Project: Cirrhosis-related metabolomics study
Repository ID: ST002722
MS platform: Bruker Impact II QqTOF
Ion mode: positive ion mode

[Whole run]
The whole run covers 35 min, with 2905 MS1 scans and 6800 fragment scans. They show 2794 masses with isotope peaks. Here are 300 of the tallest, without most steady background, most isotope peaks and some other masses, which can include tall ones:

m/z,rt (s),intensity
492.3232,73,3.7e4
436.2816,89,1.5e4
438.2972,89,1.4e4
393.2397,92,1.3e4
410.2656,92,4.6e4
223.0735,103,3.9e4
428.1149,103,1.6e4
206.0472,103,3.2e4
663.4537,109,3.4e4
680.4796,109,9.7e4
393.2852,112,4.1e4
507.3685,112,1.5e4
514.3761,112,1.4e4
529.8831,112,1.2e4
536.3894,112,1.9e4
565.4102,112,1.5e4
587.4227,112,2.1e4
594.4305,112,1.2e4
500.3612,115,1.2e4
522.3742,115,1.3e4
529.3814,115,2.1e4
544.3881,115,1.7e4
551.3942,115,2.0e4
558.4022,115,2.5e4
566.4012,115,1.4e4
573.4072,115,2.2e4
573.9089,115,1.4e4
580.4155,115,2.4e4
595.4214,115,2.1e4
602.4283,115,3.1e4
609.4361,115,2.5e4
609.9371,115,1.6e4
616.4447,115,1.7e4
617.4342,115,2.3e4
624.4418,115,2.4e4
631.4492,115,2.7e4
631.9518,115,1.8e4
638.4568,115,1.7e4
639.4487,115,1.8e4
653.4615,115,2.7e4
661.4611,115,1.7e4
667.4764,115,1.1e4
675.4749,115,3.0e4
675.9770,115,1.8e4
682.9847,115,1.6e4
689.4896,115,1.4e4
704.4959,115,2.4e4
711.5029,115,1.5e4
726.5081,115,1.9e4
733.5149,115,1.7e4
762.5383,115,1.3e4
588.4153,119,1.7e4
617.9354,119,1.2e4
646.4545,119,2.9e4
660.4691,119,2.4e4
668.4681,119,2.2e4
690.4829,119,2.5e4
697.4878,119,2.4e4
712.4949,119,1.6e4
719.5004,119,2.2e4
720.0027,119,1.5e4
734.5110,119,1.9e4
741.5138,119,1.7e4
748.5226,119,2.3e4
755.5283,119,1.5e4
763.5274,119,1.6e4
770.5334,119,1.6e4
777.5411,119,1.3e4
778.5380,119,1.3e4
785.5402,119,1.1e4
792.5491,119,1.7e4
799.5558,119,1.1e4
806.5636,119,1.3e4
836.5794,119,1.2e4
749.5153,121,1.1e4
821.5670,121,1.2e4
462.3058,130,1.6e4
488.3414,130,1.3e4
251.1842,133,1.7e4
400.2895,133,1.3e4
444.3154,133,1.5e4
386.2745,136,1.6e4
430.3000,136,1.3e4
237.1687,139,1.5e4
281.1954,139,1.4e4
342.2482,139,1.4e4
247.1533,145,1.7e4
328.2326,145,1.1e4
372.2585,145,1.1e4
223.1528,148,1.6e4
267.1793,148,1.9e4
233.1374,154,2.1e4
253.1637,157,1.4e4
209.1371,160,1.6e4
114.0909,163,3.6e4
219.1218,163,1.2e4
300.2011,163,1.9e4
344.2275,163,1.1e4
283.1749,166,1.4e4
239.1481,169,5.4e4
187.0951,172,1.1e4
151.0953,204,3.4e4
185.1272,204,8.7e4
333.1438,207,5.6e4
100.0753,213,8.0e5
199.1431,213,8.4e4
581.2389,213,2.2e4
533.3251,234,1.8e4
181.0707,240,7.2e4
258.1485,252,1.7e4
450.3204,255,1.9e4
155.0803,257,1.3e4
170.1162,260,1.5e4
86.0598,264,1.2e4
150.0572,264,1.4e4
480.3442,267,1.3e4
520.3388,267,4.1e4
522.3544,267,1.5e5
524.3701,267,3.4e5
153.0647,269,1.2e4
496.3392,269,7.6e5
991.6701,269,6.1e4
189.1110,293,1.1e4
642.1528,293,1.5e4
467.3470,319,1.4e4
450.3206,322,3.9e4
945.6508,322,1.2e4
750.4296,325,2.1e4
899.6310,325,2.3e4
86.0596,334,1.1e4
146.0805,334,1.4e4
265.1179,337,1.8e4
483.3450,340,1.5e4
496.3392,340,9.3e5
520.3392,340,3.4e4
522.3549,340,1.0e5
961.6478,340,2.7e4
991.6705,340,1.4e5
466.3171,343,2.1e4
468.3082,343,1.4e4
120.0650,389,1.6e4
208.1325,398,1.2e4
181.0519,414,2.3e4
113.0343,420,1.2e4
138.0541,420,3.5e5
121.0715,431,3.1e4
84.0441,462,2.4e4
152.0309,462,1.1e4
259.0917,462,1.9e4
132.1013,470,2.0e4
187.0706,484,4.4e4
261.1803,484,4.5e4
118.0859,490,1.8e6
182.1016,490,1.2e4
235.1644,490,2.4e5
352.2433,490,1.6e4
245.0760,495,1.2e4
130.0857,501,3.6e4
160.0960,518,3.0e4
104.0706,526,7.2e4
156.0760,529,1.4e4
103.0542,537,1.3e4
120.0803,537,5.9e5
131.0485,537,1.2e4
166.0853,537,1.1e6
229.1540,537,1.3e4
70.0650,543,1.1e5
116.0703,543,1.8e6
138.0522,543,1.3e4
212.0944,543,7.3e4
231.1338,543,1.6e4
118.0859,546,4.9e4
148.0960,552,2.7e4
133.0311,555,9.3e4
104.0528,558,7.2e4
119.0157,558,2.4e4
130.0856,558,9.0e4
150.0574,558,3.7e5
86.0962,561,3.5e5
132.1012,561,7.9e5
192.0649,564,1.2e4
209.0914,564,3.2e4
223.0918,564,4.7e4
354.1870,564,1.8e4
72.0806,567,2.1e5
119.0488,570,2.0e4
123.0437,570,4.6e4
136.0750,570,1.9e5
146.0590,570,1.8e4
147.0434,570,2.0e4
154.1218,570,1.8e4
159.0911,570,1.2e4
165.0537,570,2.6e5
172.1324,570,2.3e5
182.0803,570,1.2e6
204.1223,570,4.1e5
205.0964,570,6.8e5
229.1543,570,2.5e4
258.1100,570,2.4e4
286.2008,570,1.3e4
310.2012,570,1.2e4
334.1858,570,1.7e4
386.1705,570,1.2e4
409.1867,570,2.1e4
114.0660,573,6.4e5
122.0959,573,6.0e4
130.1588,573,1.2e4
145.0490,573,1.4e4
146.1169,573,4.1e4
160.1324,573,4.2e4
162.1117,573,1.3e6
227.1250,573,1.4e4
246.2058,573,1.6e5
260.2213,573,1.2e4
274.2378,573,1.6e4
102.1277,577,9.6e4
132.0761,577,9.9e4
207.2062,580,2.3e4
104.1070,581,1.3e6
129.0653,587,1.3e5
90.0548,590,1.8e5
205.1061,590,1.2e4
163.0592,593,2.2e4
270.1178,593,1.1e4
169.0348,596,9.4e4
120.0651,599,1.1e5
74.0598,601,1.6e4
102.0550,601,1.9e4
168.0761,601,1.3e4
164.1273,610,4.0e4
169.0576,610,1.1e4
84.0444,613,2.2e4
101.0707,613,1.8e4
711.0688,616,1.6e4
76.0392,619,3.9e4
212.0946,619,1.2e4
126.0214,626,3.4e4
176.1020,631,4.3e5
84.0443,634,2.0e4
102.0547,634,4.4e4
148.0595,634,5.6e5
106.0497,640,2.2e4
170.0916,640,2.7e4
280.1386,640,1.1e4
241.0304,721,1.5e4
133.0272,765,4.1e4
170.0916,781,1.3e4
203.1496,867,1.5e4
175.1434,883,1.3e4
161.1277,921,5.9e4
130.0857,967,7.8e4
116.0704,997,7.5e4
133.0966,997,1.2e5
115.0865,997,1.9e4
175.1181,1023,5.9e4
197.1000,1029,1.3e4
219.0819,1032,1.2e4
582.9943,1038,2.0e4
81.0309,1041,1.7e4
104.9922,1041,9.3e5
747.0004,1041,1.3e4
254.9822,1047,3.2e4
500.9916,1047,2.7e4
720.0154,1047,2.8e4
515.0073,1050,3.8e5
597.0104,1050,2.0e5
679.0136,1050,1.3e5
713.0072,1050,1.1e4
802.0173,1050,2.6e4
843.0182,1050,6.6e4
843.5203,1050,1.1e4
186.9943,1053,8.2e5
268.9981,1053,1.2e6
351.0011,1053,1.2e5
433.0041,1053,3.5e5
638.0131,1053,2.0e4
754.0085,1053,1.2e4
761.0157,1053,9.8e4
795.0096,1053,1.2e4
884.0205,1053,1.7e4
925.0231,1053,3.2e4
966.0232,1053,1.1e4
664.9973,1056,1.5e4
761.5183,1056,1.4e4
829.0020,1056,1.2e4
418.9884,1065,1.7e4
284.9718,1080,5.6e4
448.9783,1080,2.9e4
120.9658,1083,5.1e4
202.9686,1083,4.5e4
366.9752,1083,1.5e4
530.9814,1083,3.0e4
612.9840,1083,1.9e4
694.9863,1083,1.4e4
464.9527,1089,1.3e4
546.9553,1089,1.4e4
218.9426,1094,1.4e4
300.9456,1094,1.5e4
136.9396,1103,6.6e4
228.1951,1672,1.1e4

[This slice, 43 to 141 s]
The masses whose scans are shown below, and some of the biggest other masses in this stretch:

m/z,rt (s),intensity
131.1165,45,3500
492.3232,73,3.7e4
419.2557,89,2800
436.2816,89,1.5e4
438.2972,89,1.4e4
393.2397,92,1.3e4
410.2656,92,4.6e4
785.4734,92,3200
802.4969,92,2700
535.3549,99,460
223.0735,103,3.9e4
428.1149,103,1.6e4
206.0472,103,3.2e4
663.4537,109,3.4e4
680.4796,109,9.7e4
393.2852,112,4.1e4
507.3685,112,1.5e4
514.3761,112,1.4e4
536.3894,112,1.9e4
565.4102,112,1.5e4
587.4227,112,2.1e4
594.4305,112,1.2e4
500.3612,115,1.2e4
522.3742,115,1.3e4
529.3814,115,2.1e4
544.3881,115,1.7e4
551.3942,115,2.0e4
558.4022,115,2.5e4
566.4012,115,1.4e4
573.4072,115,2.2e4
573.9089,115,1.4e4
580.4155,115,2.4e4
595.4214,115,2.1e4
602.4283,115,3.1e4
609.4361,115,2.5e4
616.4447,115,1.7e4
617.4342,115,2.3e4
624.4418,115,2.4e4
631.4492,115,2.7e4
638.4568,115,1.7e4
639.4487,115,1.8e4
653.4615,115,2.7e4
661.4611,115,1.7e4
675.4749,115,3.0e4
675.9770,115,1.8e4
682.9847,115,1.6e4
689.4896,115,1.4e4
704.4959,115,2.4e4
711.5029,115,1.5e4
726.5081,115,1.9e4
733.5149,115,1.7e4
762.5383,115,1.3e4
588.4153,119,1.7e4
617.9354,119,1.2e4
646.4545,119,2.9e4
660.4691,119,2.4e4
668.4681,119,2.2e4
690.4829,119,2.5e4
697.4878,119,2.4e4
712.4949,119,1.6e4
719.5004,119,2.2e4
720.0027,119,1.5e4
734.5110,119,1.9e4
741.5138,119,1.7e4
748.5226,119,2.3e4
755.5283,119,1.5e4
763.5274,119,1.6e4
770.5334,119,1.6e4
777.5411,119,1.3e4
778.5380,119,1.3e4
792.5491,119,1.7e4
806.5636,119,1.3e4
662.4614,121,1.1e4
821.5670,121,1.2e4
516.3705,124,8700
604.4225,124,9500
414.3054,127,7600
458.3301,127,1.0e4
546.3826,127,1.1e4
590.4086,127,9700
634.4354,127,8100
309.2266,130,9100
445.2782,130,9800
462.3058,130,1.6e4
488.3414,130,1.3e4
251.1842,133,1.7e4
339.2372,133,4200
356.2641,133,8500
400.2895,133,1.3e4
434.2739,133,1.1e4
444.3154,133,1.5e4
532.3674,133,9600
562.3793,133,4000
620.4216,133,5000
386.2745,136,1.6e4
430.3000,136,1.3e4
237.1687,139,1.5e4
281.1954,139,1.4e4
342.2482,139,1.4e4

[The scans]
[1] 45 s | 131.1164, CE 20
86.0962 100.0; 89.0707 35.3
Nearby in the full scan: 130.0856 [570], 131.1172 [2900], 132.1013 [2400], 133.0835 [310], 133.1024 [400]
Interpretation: Likely formula C6H14N2O ([M+H]+, ion C6H15N2O+). A better scan would help confirm this.
Candidates for C6H14N2O [M+H]+, with the chance of each:
- isoleucinamide, CCC(C)C(N)C(N)=O, p=0.06
- CC(C)CC(N)C(N)=O, p=0.04
- not listed, p=0.90
Peaks:
- 89.0707 C3H9N2O+ (C3H6 lost)
- 86.0962 C5H12N+ (CH3NO lost)

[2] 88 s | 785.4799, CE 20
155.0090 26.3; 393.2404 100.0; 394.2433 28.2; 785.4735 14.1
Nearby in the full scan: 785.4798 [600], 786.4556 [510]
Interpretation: Ion formula probably C40H74NaO11S+. Another ion of the same compound would help confirm this.

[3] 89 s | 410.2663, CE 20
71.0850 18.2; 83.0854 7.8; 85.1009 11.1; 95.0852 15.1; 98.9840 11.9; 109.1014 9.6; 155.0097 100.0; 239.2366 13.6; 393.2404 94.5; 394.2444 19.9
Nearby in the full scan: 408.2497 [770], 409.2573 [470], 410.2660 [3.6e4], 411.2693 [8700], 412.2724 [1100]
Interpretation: [M+NH4]+ of C19H37O6P; a weak lead is CPA(16:0/0:0), CCCCCCCCCCCCCCCC(=O)OCC1COP(=O)(O)O1 or something close to it. Class: Glycerophospholipids.
Peaks:
- 393.2404 C19H38O6P+ (NH3 lost)
- 239.2366 C16H31O+
- 155.0097 C3H8O5P+
- 109.1014 C8H13+
- 98.9840 H4O4P+
- 95.0852 C7H11+
- 85.1009 C6H13+
- 83.0854 C6H11+
- 71.0850 C5H11+

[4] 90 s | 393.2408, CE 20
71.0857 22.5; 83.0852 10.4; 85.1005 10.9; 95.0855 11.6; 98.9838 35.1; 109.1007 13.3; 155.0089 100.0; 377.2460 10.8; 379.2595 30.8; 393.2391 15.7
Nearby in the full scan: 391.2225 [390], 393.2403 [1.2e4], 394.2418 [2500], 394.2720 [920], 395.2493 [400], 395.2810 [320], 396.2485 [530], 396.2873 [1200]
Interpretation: Appears at about the same time as scan 3, and the two masses fit one molecule, C19H37O6P, as [M+NH4]+ there and [M+H]+ here. That would make the ion C19H38O6P+.
Candidates for C19H37O6P [M+H]+, with the chance of each:
- CPA(16:0/0:0), CCCCCCCCCCCCCCCC(=O)OCC1COP(=O)(O)O1, p=0.32
- not listed, p=0.68
Peaks:
- 393.2391 C19H38O6P+ precursor
- 155.0089 C3H8O5P+
- 109.1007 C8H13+
- 98.9838 H4O4P+
- 95.0855 C7H11+
- 85.1005 C6H13+
- 83.0852 C6H11+
- 71.0857 C5H11+

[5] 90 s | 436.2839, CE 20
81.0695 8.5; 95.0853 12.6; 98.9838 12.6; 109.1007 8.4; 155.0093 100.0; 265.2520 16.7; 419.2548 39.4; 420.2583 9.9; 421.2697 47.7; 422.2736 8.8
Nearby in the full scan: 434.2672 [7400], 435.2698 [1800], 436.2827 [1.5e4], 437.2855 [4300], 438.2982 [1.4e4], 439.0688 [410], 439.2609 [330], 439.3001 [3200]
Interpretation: Ion formula probably C21H43NO6P+.
Peaks:
- 419.2548 C21H40O6P+ (NH3 lost)
- 265.2520 C18H33O+
- 155.0093 C3H8O5P+
- 109.1007 C8H13+
- 98.9838 H4O4P+
- 95.0853 C7H11+
- 81.0695 C6H9+

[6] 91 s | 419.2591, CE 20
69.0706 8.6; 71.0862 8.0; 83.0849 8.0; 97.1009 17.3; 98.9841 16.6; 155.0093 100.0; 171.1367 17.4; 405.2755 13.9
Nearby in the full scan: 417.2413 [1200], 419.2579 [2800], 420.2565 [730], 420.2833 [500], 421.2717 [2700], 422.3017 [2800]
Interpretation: Elutes with scan 5, whose fragments include this mass, so it may be a piece formed before the scan. Without that clue: Ion formula probably C21H40O6P+. Another ion of the same compound would help confirm this.
Peaks:
- 171.1367 C10H19O2+
- 155.0093 C3H8O5P+
- 98.9841 H4O4P+
- 97.1009 C7H13+
- 83.0849 C6H11+
- 71.0862 C5H11+
- 69.0706 C5H9+

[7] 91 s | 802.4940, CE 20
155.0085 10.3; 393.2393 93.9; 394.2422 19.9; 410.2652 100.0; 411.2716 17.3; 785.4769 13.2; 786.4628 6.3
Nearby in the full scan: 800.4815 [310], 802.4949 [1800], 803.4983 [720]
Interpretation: Comes out with scan 3, and together they fit one molecule, C19H37O6P, as [M+NH4]+ there and [2M+NH4]+ here. The ion is then C38H78NO12P2+.
Peaks:
- 786.4628 C37H74NO12P2+ (CH4 lost)
- 785.4769 C38H75O12P2+ (NH3 lost)
- 155.0085 C3H8O5P+

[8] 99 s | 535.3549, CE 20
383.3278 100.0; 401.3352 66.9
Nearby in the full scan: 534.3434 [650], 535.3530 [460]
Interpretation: Ion formula probably C27H53NO7P+. What was isolated is the M+1 isotope of that ion.

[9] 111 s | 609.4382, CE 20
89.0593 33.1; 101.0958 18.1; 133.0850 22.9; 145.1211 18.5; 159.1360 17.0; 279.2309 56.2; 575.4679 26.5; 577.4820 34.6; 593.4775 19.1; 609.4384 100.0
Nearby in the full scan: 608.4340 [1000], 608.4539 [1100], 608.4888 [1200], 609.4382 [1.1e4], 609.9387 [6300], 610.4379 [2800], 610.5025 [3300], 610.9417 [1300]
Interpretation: Reads as multiply charged ion. Another ion of the same compound would help confirm this.

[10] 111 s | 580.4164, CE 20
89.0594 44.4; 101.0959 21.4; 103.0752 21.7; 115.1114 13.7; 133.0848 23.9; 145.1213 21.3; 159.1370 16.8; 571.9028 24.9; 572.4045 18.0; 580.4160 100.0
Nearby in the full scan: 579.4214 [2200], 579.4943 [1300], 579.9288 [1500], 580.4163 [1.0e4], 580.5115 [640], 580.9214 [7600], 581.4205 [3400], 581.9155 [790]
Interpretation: Reads as multiply charged ion. Another ion of the same compound would help confirm this.

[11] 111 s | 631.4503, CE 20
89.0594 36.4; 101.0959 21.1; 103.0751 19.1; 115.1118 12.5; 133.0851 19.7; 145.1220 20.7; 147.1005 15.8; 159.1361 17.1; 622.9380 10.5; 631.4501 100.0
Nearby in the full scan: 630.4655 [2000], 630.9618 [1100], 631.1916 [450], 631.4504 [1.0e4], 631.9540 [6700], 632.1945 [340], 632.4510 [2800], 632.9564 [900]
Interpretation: Reads as multiply charged ion. Another ion of the same compound would help confirm this.

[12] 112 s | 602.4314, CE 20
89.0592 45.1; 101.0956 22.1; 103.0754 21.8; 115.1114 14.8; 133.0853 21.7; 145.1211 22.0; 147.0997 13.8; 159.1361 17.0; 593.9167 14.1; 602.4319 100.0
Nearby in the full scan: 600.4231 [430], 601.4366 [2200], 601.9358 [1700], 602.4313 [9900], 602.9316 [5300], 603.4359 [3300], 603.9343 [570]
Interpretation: Reads as multiply charged ion. Another ion of the same compound would help confirm this.

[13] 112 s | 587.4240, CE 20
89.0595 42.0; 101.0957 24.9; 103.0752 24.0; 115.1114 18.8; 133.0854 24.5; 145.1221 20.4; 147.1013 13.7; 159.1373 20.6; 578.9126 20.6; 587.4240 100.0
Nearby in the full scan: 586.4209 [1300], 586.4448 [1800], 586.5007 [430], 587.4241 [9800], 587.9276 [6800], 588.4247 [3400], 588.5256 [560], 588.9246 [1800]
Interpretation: Reads as multiply charged ion. Another ion of the same compound would help confirm this.

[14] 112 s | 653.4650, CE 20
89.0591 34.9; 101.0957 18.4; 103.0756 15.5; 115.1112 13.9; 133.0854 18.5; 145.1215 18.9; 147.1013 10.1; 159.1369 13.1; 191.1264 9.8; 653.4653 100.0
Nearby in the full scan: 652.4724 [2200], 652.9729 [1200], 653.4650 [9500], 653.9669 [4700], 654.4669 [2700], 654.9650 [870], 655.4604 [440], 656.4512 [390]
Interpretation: Reads as multiply charged ion. Another ion of the same compound would help confirm this.

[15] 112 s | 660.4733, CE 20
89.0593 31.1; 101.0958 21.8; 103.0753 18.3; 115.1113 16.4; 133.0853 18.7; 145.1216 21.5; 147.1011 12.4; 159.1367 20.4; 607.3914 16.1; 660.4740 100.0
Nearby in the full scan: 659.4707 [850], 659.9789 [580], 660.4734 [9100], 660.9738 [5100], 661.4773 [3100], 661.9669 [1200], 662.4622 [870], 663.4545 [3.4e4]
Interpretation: Reads as multiply charged ion. Another ion of the same compound would help confirm this.

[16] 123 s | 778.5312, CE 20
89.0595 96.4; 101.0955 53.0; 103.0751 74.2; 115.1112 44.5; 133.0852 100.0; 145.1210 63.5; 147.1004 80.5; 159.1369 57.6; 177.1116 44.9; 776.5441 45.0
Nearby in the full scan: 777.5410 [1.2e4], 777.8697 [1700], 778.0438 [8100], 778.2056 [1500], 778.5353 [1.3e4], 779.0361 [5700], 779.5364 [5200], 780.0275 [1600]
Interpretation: Ion formula probably C40H76NO13+. This spectrum alone may not be enough to confirm it. The spectrum may be mixed.
Peaks:
- 177.1116 C8H17O4+
- 159.1369 C9H19O2+
- 147.1004 C7H15O3+
- 145.1210 C8H17O2+
- 133.0852 C6H13O3+
- 115.1112 C7H15O+
- 103.0751 C5H11O2+
- 101.0955 C6H13O+
- 89.0595 C4H9O2+

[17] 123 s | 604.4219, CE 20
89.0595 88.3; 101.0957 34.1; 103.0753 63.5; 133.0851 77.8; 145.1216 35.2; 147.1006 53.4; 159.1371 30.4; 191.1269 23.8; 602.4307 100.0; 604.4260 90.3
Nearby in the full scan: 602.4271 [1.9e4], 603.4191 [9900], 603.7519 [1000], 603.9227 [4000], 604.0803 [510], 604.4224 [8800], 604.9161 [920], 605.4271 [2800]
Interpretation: Likely formula C28H58O12 ([M+NH4]+, ion C28H62NO12+). Class: Organooxygen compounds. A better scan would help confirm this.
Peaks:
- 604.4260 C28H62NO12+ precursor
- 191.1269 C9H19O4+
- 159.1371 C9H19O2+
- 147.1006 C7H15O3+
- 145.1216 C8H17O2+
- 133.0851 C6H13O3+
- 103.0753 C5H11O2+
- 101.0957 C6H13O+
- 89.0595 C4H9O2+

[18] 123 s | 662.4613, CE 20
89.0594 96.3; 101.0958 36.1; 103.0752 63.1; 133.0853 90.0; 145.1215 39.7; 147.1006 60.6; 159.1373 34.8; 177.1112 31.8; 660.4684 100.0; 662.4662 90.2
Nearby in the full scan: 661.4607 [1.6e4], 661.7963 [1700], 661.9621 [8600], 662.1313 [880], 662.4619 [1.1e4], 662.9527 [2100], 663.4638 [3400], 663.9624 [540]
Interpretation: Ion formula probably C31H68NO13+. The spectrum may be mixed.
Peaks:
- 662.4662 C31H68NO13+ precursor
- 177.1112 C8H17O4+
- 159.1373 C9H19O2+
- 147.1006 C7H15O3+
- 145.1215 C8H17O2+
- 133.0853 C6H13O3+
- 103.0752 C5H11O2+
- 101.0958 C6H13O+
- 89.0594 C4H9O2+

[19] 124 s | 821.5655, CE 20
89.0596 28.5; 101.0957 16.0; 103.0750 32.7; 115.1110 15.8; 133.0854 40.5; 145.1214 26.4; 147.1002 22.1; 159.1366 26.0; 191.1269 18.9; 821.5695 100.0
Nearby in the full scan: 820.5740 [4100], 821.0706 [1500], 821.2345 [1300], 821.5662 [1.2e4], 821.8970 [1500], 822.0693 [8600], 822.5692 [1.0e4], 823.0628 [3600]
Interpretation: Reads as multiply charged ion. Another ion of the same compound would help confirm this. The spectrum may be mixed.

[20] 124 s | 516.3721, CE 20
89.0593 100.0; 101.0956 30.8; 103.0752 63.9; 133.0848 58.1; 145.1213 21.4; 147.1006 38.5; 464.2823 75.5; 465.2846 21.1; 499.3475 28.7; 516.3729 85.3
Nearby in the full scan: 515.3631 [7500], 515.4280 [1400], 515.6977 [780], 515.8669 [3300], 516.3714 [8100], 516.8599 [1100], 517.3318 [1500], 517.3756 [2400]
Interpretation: Ion formula probably C24H54NO10+. This spectrum alone may not be enough to confirm it.
Peaks:
- 516.3729 C24H54NO10+ precursor
- 499.3475 C24H51O10+ (NH3 lost)
- 147.1006 C7H15O3+
- 145.1213 C8H17O2+
- 133.0848 C6H13O3+
- 103.0752 C5H11O2+
- 101.0956 C6H13O+
- 89.0593 C4H9O2+

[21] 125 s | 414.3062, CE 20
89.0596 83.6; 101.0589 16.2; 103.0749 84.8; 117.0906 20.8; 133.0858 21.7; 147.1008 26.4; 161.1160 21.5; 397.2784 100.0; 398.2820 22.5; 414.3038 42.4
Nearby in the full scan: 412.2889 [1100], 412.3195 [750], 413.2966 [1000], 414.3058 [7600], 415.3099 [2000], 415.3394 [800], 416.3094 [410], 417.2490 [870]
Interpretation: Likely formula C19H40O8 ([M+NH4]+, ion C19H44NO8+).
Peaks:
- 414.3038 C19H44NO8+ precursor
- 397.2784 C19H41O8+ (NH3 lost)
- 161.1160 C8H17O3+
- 147.1008 C7H15O3+
- 133.0858 C6H13O3+
- 117.0906 C6H13O2+
- 103.0749 C5H11O2+
- 101.0589 C5H9O2+
- 89.0596 C4H9O2+

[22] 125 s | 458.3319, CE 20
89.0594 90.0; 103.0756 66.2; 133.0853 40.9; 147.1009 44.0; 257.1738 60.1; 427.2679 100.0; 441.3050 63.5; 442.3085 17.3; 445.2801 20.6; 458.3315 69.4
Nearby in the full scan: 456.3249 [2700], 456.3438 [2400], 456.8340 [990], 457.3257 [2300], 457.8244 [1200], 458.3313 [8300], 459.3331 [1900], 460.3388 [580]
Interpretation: Ion formula probably C21H48NO9+. Class: Organooxygen compounds.
Candidates for C21H44O9 [M+NH4]+, with the chance of each:
- CCCCOCCOCCOCCOCCOCCOCCOCCOCCOC, p=0.18
- not listed, p=0.82
Peaks:
- 458.3315 C21H48NO9+ precursor
- 441.3050 C21H45O9+ (NH3 lost)
- 147.1009 C7H15O3+
- 133.0853 C6H13O3+
- 103.0756 C5H11O2+
- 89.0594 C4H9O2+

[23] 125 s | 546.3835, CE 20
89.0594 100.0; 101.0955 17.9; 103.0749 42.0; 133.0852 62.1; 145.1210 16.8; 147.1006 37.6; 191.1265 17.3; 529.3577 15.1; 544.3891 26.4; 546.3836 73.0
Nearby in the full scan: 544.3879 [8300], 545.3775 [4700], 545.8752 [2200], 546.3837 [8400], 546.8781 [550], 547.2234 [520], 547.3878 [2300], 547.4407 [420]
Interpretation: Likely formula C25H52O11 ([M+NH4]+, ion C25H56NO11+). Class: Organooxygen compounds.
Candidates for C25H52O11 [M+NH4]+, with the chance of each:
- CCCOCCOCCOCCOCCOCCOCCOCCOCCOCCOCCOCC, p=0.07
- CCCCOCCOCCOCCOCCOCCOCCOCCOCCOCCOCCOC, p=0.05
- not listed, p=0.88
Peaks:
- 546.3836 C25H56NO11+ precursor
- 529.3577 C25H53O11+ (NH3 lost)
- 191.1265 C9H19O4+
- 147.1006 C7H15O3+
- 145.1210 C8H17O2+
- 133.0852 C6H13O3+
- 103.0749 C5H11O2+
- 101.0955 C6H13O+
- 89.0594 C4H9O2+

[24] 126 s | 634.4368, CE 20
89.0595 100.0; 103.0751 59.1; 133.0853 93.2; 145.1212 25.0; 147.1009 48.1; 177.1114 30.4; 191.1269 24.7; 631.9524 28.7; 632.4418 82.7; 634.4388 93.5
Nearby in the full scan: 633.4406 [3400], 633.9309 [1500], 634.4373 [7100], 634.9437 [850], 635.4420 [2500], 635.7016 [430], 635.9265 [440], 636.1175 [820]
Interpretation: Likely formula C29H60O13 ([M+NH4]+, ion C29H64NO13+). Class: Organooxygen compounds. A better scan would help confirm this.
Peaks:
- 634.4388 C29H64NO13+ precursor
- 191.1269 C9H19O4+
- 177.1114 C8H17O4+
- 147.1009 C7H15O3+
- 145.1212 C8H17O2+
- 133.0853 C6H13O3+
- 103.0751 C5H11O2+
- 89.0595 C4H9O2+

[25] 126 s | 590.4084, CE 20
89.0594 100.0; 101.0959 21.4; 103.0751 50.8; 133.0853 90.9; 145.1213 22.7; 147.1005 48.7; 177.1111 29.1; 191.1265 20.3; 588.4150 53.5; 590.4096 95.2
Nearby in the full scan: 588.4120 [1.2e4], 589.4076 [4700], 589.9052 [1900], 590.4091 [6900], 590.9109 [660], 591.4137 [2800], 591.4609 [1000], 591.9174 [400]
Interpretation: Likely formula C27H56O12 ([M+NH4]+, ion C27H60NO12+). Class: Organooxygen compounds.
Peaks:
- 590.4096 C27H60NO12+ precursor
- 191.1265 C9H19O4+
- 177.1111 C8H17O4+
- 147.1005 C7H15O3+
- 145.1213 C8H17O2+
- 133.0853 C6H13O3+
- 103.0751 C5H11O2+
- 101.0959 C6H13O+
- 89.0594 C4H9O2+

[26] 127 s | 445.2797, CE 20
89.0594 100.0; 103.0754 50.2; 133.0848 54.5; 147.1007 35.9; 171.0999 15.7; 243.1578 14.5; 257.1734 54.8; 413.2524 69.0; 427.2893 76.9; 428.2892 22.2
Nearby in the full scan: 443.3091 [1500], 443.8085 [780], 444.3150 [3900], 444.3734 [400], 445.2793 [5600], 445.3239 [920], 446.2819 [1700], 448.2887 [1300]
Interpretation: Likely formula C23H40O8 ([M+H]+, ion C23H41O8+). Another ion of the same compound would help confirm this.
Peaks:
- 413.2524 C22H37O7+ (CH4O lost)
- 257.1734 C14H25O4+
- 243.1578 C13H23O4+
- 171.0999 C9H15O3+
- 147.1007 C7H15O3+
- 133.0848 C6H13O3+
- 103.0754 C5H11O2+
- 89.0594 C4H9O2+

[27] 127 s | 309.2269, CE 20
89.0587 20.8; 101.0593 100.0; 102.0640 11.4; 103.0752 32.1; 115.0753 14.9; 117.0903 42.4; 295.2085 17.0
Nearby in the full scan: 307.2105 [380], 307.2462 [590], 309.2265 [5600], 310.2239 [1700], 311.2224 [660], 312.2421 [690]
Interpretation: Ion formula probably C15H33O6+.
Candidates for C15H32O6 [M+H]+, with the chance of each:
- 1,2,3-Tris((1-ethoxy)ethoxy)propane, CCOC(C)OCC(COC(C)OCC)OC(C)OCC, p=0.07
- CCCOCCOCCOCCOCCOCCOCC, p=0.05
- CCOCCOCCOCCCOCCOCCOCC (in silico), p=0.03
- not listed, p=0.85
Peaks:
- 295.2085 C14H31O6+ (CH2 lost)
- 117.0903 C6H13O2+
- 115.0753 C6H11O2+
- 103.0752 C5H11O2+
- 101.0593 C5H9O2+
- 89.0587 C4H9O2+

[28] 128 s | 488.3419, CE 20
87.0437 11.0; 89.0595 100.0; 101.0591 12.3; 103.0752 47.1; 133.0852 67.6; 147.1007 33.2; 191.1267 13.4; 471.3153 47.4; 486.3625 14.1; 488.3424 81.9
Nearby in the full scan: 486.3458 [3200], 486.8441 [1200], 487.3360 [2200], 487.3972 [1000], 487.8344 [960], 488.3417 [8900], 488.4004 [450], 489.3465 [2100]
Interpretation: Likely formula C22H46O10 ([M+NH4]+, ion C22H50NO10+). Class: Organooxygen compounds.
Peaks:
- 488.3424 C22H50NO10+ precursor
- 471.3153 C22H47O10+ (NH3 lost)
- 191.1267 C9H19O4+
- 147.1007 C7H15O3+
- 133.0852 C6H13O3+
- 103.0752 C5H11O2+
- 101.0591 C5H9O2+
- 89.0595 C4H9O2+
- 87.0437 C4H7O2+

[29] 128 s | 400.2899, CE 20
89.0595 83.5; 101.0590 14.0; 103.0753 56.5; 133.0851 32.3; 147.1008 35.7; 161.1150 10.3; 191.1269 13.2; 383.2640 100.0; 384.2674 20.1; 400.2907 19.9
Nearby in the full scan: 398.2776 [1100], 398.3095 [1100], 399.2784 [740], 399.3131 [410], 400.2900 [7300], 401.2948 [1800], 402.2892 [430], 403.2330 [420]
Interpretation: Likely formula C18H38O8 ([M+NH4]+, ion C18H42NO8+). Class: Organooxygen compounds. A better scan would help confirm this.
Peaks:
- 400.2907 C18H42NO8+ precursor
- 383.2640 C18H39O8+ (NH3 lost)
- 191.1269 C9H19O4+
- 161.1150 C8H17O3+
- 147.1008 C7H15O3+
- 133.0851 C6H13O3+
- 103.0753 C5H11O2+
- 101.0590 C5H9O2+
- 89.0595 C4H9O2+

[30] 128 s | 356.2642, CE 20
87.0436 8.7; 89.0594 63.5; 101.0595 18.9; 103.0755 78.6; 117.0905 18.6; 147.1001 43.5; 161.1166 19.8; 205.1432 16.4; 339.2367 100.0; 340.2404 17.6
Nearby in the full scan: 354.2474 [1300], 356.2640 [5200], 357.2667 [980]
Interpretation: Likely formula C16H34O7 ([M+NH4]+, ion C16H38NO7+). Class: Organooxygen compounds. A better scan would help confirm this.
Candidates for C16H34O7 [M+NH4]+, with the chance of each:
- OCCCOCCCOCCCOCCCOCCOCCO (in silico), p=0.07
- CC(O)COC(C)COC(C)COC(C)COCCOCCO, p=0.04
- not listed, p=0.89
Peaks:
- 339.2367 C16H35O7+ (NH3 lost)
- 161.1166 C8H17O3+
- 147.1001 C7H15O3+
- 117.0905 C6H13O2+
- 103.0755 C5H11O2+
- 101.0595 C5H9O2+
- 89.0594 C4H9O2+
- 87.0436 C4H7O2+

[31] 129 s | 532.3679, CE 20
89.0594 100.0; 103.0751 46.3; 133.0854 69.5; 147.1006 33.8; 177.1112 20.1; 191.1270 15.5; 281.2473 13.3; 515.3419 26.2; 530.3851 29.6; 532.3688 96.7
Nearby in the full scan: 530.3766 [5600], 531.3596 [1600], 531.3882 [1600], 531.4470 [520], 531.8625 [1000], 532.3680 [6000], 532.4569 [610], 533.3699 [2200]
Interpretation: Likely formula C24H50O11 ([M+NH4]+, ion C24H54NO11+). Class: Organooxygen compounds.
Candidates for C24H50O11 [M+NH4]+, with the chance of each:
- COCCOCCOCCOCCOCCOCCOCCOCCOCCOCCOC(C)C, p=0.11
- not listed, p=0.89
Peaks:
- 532.3688 C24H54NO11+ precursor
- 515.3419 C24H51O11+ (NH3 lost)
- 281.2473 C18H33O2+
- 191.1270 C9H19O4+
- 177.1112 C8H17O4+
- 147.1006 C7H15O3+
- 133.0854 C6H13O3+
- 103.0751 C5H11O2+
- 89.0594 C4H9O2+

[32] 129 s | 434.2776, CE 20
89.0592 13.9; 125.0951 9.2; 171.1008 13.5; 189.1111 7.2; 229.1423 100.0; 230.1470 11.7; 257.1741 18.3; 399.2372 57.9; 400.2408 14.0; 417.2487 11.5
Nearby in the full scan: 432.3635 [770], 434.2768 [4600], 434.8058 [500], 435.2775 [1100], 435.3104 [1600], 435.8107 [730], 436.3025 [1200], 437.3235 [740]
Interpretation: Likely formula C21H36O8 ([M+NH4]+, ion C21H40NO8+). Class: Fatty Acyls.
Candidates for C21H36O8 [M+NH4]+, with the chance of each:
- 9-[2-(8-carboxyoctanoyloxy)propoxy]-9-oxononanoic acid, CC(COC(=O)CCCCCCCC(=O)O)OC(=O)CCCCCCCC(=O)O, p=0.07
- CC(C)(COC(=O)CCCCCCCC(=O)O)COC(=O)CCCCCC(=O)O (in silico), p=0.05
- not listed, p=0.88
Peaks:
- 417.2487 C21H37O8+ (NH3 lost)
- 399.2372 C21H35O7+ (H2O + NH3 lost)
- 257.1741 C14H25O4+
- 229.1423 C12H21O4+
- 189.1111 C9H17O4+
- 171.1008 C9H15O3+
- 125.0951 C8H13O+
- 89.0592 C4H9O2+

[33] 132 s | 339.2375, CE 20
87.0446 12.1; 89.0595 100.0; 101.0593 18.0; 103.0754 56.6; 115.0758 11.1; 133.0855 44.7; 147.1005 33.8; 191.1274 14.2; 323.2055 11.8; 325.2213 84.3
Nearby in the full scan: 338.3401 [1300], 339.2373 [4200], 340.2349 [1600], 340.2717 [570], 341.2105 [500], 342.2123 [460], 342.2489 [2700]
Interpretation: Appears at about the same time as scan 30, and together they fit one molecule, C16H34O7, as [M+NH4]+ there and [M+H]+ here. The ion is then C16H35O7+.
Peaks:
- 325.2213 C15H33O7+ (CH2 lost)
- 323.2055 C15H31O7+ (CH4 lost)
- 191.1274 C9H19O4+
- 147.1005 C7H15O3+
- 133.0855 C6H13O3+
- 115.0758 C6H11O2+
- 103.0754 C5H11O2+
- 101.0593 C5H9O2+
- 89.0595 C4H9O2+
- 87.0446 C4H7O2+

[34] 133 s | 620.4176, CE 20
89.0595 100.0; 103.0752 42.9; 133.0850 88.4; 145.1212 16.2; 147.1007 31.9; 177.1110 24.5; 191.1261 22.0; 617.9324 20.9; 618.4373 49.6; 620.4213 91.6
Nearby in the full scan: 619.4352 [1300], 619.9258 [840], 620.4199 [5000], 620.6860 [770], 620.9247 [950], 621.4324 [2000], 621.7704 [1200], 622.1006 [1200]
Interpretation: Likely formula C28H58O13 ([M+NH4]+, ion C28H62NO13+). Class: Organooxygen compounds.
Peaks:
- 620.4213 C28H62NO13+ precursor
- 191.1261 C9H19O4+
- 177.1110 C8H17O4+
- 147.1007 C7H15O3+
- 145.1212 C8H17O2+
- 133.0850 C6H13O3+
- 103.0752 C5H11O2+
- 89.0595 C4H9O2+

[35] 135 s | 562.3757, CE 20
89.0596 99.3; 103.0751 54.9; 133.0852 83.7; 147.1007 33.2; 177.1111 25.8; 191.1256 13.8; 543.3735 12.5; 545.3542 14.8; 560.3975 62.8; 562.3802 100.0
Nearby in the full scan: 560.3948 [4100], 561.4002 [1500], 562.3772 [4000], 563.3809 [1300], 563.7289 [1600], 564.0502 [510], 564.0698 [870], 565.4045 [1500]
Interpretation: Likely formula C25H52O12 ([M+NH4]+, ion C25H56NO12+). Class: Organooxygen compounds. A better scan would help confirm this.
Candidates for C25H52O12 [M+NH4]+, with the chance of each:
- CC(C)OCCOCCOCCOCCOCCOCCOCCOCCOCCOCCOCCO, p=0.05
- CCOCCOCCOCCOCCOCCOCCOCCOCCOCCOCCOCCOC, p=0.04
- CC(COCCOCCOCCOCCOCCO)OCC(C)OCC(C)OCCOCCOCCO (in silico), p=0.04
- not listed, p=0.87
Peaks:
- 562.3802 C25H56NO12+ precursor
- 545.3542 C25H53O12+ (NH3 lost)
- 191.1256 C9H19O4+
- 177.1111 C8H17O4+
- 147.1007 C7H15O3+
- 133.0852 C6H13O3+
- 103.0751 C5H11O2+
- 89.0596 C4H9O2+

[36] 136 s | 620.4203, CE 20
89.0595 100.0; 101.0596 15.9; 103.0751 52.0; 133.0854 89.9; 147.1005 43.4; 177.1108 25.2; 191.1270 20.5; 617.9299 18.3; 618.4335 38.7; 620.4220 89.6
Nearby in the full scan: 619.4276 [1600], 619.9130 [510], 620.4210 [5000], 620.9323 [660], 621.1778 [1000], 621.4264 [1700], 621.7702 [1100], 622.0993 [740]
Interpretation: Likely formula C28H58O13 ([M+NH4]+, ion C28H62NO13+). Class: Organooxygen compounds.
Peaks:
- 620.4220 C28H62NO13+ precursor
- 191.1270 C9H19O4+
- 177.1108 C8H17O4+
- 147.1005 C7H15O3+
- 133.0854 C6H13O3+
- 103.0751 C5H11O2+
- 101.0596 C5H9O2+
- 89.0595 C4H9O2+

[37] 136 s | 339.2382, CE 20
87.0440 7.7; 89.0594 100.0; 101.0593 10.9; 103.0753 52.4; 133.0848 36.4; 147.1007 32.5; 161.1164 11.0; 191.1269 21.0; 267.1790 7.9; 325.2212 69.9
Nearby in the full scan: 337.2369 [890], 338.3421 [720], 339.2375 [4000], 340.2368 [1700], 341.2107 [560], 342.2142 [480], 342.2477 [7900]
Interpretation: Appears at about the same time as scan 30, and the two masses fit one molecule, C16H34O7, as [M+NH4]+ there and [M+H]+ here. The ion is then C16H35O7+.
Peaks:
- 325.2212 C15H33O7+ (CH2 lost)
- 267.1790 C12H27O6+ (C4H8O lost)
- 191.1269 C9H19O4+
- 161.1164 C8H17O3+
- 147.1007 C7H15O3+
- 133.0848 C6H13O3+
- 103.0753 C5H11O2+
- 101.0593 C5H9O2+
- 89.0594 C4H9O2+
- 87.0440 C4H7O2+

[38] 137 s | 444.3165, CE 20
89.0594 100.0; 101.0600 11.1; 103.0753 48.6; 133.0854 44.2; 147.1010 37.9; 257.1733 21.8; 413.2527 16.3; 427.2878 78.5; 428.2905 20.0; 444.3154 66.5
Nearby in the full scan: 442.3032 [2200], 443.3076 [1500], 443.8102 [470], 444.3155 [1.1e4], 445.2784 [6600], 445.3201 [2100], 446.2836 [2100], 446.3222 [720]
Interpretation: Likely formula C20H42O9 ([M+NH4]+, ion C20H46NO9+). Class: Organooxygen compounds. A better scan would help confirm this.
Peaks:
- 444.3154 C20H46NO9+ precursor
- 427.2878 C20H43O9+ (NH3 lost)
- 147.1010 C7H15O3+
- 133.0854 C6H13O3+
- 103.0753 C5H11O2+
- 101.0600 C5H9O2+
- 89.0594 C4H9O2+

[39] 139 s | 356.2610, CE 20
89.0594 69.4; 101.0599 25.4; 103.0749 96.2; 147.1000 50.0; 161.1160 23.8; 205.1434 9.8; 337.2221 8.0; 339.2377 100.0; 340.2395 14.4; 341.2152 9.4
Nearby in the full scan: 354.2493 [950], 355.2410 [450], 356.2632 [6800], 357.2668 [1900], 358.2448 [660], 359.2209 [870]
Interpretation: Likely formula C16H34O7 ([M+NH4]+, ion C16H38NO7+). Class: Organooxygen compounds. A better scan would help confirm this.
Candidates for C16H34O7 [M+NH4]+, with the chance of each:
- OCCCOCCCOCCCOCCCOCCOCCO (in silico), p=0.06
- CC(O)COC(C)COC(C)COC(C)COCCOCCO, p=0.04
- not listed, p=0.90
Peaks:
- 339.2377 C16H35O7+ (NH3 lost)
- 161.1160 C8H17O3+
- 147.1000 C7H15O3+
- 103.0749 C5H11O2+
- 101.0599 C5H9O2+
- 89.0594 C4H9O2+

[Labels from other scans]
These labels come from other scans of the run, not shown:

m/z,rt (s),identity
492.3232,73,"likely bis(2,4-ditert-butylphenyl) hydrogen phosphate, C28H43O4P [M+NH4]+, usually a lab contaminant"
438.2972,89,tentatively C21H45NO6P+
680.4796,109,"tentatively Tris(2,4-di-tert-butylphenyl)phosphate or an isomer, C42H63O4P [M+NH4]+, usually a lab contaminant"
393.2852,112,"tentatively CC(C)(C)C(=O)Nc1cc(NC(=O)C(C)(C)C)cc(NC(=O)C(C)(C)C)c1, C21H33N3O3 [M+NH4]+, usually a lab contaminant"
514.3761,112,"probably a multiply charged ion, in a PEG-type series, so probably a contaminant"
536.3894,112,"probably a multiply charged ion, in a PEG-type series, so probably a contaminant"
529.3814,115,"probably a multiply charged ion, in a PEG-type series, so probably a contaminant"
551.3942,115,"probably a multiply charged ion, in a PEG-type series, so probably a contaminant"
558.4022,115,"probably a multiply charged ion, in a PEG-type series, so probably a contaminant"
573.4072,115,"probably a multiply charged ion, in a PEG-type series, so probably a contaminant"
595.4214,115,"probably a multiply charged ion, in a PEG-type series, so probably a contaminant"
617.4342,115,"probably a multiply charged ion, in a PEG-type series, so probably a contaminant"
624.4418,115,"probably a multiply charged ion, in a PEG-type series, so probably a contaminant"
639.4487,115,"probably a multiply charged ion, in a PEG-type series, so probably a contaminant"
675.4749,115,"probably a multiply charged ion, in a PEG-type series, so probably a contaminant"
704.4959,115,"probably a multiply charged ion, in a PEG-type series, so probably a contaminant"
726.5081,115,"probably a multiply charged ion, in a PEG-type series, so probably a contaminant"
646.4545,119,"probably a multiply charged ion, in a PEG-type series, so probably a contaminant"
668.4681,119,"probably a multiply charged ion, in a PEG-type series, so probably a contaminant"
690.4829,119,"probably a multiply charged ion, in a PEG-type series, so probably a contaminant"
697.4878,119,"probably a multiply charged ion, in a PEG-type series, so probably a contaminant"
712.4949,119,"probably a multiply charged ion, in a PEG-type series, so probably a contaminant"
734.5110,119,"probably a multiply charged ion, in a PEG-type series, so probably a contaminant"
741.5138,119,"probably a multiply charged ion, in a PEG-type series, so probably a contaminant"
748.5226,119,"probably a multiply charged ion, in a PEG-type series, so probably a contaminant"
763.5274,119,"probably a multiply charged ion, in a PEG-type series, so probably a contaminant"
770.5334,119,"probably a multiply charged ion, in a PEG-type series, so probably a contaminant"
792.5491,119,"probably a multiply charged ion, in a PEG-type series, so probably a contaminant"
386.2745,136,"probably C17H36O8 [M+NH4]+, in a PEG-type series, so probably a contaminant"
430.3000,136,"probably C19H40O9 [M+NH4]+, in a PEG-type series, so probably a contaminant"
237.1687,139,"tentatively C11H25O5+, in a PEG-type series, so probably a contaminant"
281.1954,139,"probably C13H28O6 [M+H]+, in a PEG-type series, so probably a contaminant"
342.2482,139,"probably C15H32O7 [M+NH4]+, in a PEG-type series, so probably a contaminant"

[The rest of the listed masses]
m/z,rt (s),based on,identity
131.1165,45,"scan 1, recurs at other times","probably C6H14N2O [M+H]+ (perhaps background, or a peak's tail)"
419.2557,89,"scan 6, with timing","C21H40O6P+, probably an in-source fragment of the molecule that gives 436.2816 (tentatively C21H43NO6P+)"
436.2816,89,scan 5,tentatively C21H43NO6P+
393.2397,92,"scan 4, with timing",probably [M+H]+ of the molecule that gives 410.2656 (tentatively CPA(16:0/0:0) or an isomer)
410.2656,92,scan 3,"tentatively CPA(16:0/0:0) or an isomer, C19H37O6P [M+NH4]+"
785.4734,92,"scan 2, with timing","tentatively C40H74NaO11S+, though it may just be [2M+H]+ of the molecule that gives 410.2656 (tentatively CPA(16:0/0:0) or an isomer)"
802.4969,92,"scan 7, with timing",probably [2M+NH4]+ of the molecule that gives 410.2656 (tentatively CPA(16:0/0:0) or an isomer)
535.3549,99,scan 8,perhaps an isotope peak of C27H53NO7P+
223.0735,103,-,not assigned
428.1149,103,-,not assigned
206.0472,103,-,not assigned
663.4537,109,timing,"probably [M+H]+ of the molecule that gives 680.4796 (tentatively Tris(2,4-di-tert-butylphenyl)phosphate or an isomer), usually a lab contaminant"
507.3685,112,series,"likely an ethoxylated polymer, in a series with steps of C2H4O"
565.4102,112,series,"likely an ethoxylated polymer, in a series with steps of C2H4O"
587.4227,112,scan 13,"probably a multiply charged ion, in a PEG-type series, so probably a contaminant"
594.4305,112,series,"likely an ethoxylated polymer, in a series with steps of C2H4O"
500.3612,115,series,"likely an ethoxylated polymer, in a series with steps of C2H4O"
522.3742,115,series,"likely an ethoxylated polymer, in a series with steps of C2H4O"
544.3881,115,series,"likely an ethoxylated polymer, in a series with steps of C2H4O"
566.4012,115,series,"likely an ethoxylated polymer, in a series with steps of C2H4O"
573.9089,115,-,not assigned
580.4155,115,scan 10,"probably a multiply charged ion, in a PEG-type series, so probably a contaminant"
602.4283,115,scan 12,"probably a multiply charged ion, in a PEG-type series, so probably a contaminant"
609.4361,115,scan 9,"probably a multiply charged ion, in a PEG-type series, so probably a contaminant"
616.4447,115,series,"likely an ethoxylated polymer, in a series with steps of C2H4O"
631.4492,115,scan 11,"probably a multiply charged ion, in a PEG-type series, so probably a contaminant"
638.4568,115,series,"likely an ethoxylated polymer, in a series with steps of C2H4O"
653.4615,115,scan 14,"probably a multiply charged ion, in a PEG-type series, so probably a contaminant"
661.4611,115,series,"likely an ethoxylated polymer, in a series with steps of C2H4O"
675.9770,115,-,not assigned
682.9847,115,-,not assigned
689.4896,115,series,"likely an ethoxylated polymer, in a series with steps of C2H4O"
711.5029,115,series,"likely an ethoxylated polymer, in a series with steps of C2H4O"
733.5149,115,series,"likely an ethoxylated polymer, in a series with steps of C2H4O"
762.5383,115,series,"likely an ethoxylated polymer, in a series with steps of C2H4O"
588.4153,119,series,"likely an ethoxylated polymer, in a series with steps of C2H4O"
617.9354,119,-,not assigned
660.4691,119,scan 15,"probably a multiply charged ion, in a PEG-type series, so probably a contaminant"
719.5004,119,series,"likely an ethoxylated polymer, in a series with steps of C2H4O"
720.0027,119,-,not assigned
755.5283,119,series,"likely an ethoxylated polymer, in a series with steps of C2H4O"
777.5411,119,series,"likely an ethoxylated polymer, in a series with steps of C2H4O"
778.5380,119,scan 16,"tentatively C40H76NO13+ (the spectrum may be mixed), in a PEG-type series, so probably a contaminant"
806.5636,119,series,"likely an ethoxylated polymer, in a series with steps of C2H4O"
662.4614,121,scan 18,tentatively C31H68NO13+ (the spectrum may be mixed)
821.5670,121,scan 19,"probably a multiply charged ion, in a PEG-type series, so probably a contaminant"
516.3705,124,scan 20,tentatively C24H54NO10+
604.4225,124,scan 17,probably C28H58O12 [M+NH4]+
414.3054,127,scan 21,"probably C19H40O8 [M+NH4]+, in a PEG-type series, so probably a contaminant"
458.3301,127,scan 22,"tentatively C21H48NO9+, in a PEG-type series, so probably a contaminant"
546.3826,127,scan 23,"probably C25H52O11 [M+NH4]+, in a PEG-type series, so probably a contaminant"
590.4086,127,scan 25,"probably C27H56O12 [M+NH4]+, in a PEG-type series, so probably a contaminant"
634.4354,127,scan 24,"probably C29H60O13 [M+NH4]+, in a PEG-type series, so probably a contaminant"
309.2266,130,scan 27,tentatively C15H33O6+
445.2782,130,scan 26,probably C23H40O8 [M+H]+
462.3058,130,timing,probably [M+NH4]+ of the molecule that gives 445.2782 (C23H40O8)
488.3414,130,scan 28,"probably C22H46O10 [M+NH4]+, in a PEG-type series, so probably a contaminant"
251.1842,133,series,"likely an ethoxylated polymer, in a series with steps of C2H4O"
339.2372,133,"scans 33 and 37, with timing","probably [M+H]+ of the molecule that gives 356.2641 (C16H34O7), in a PEG-type series, so probably a contaminant"
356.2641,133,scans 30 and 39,"probably C16H34O7 [M+NH4]+, in a PEG-type series, so probably a contaminant"
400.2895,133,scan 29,"probably C18H38O8 [M+NH4]+, in a PEG-type series, so probably a contaminant"
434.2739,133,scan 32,probably C21H36O8 [M+NH4]+
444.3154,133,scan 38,"probably C20H42O9 [M+NH4]+, in a PEG-type series, so probably a contaminant"
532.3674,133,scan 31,"probably C24H50O11 [M+NH4]+, in a PEG-type series, so probably a contaminant"
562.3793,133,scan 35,probably C25H52O12 [M+NH4]+
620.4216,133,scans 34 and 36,"probably C28H58O13 [M+NH4]+, in a PEG-type series, so probably a contaminant"

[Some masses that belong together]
- At 92 s, 3 masses probably come from one molecule, tentatively CPA(16:0/0:0) or an isomer (C19H37O6P): 410.2656 [M+NH4]+, 393.2397 [M+H]+ and 802.4969 [2M+NH4]+.
- At 109 s, 2 masses probably come from one molecule, tentatively Tris(2,4-di-tert-butylphenyl)phosphate or an isomer (C42H63O4P), usually a lab contaminant: 680.4796 [M+NH4]+ and 663.4537 [M+H]+.
- At 130 s, 2 masses probably come from one molecule, C23H40O8: 445.2782 [M+H]+ and 462.3058 [M+NH4]+.
- At 133 s, 2 masses probably come from one molecule, C16H34O7, in a PEG-type series, so probably a contaminant: 356.2641 [M+NH4]+ and 339.2372 [M+H]+.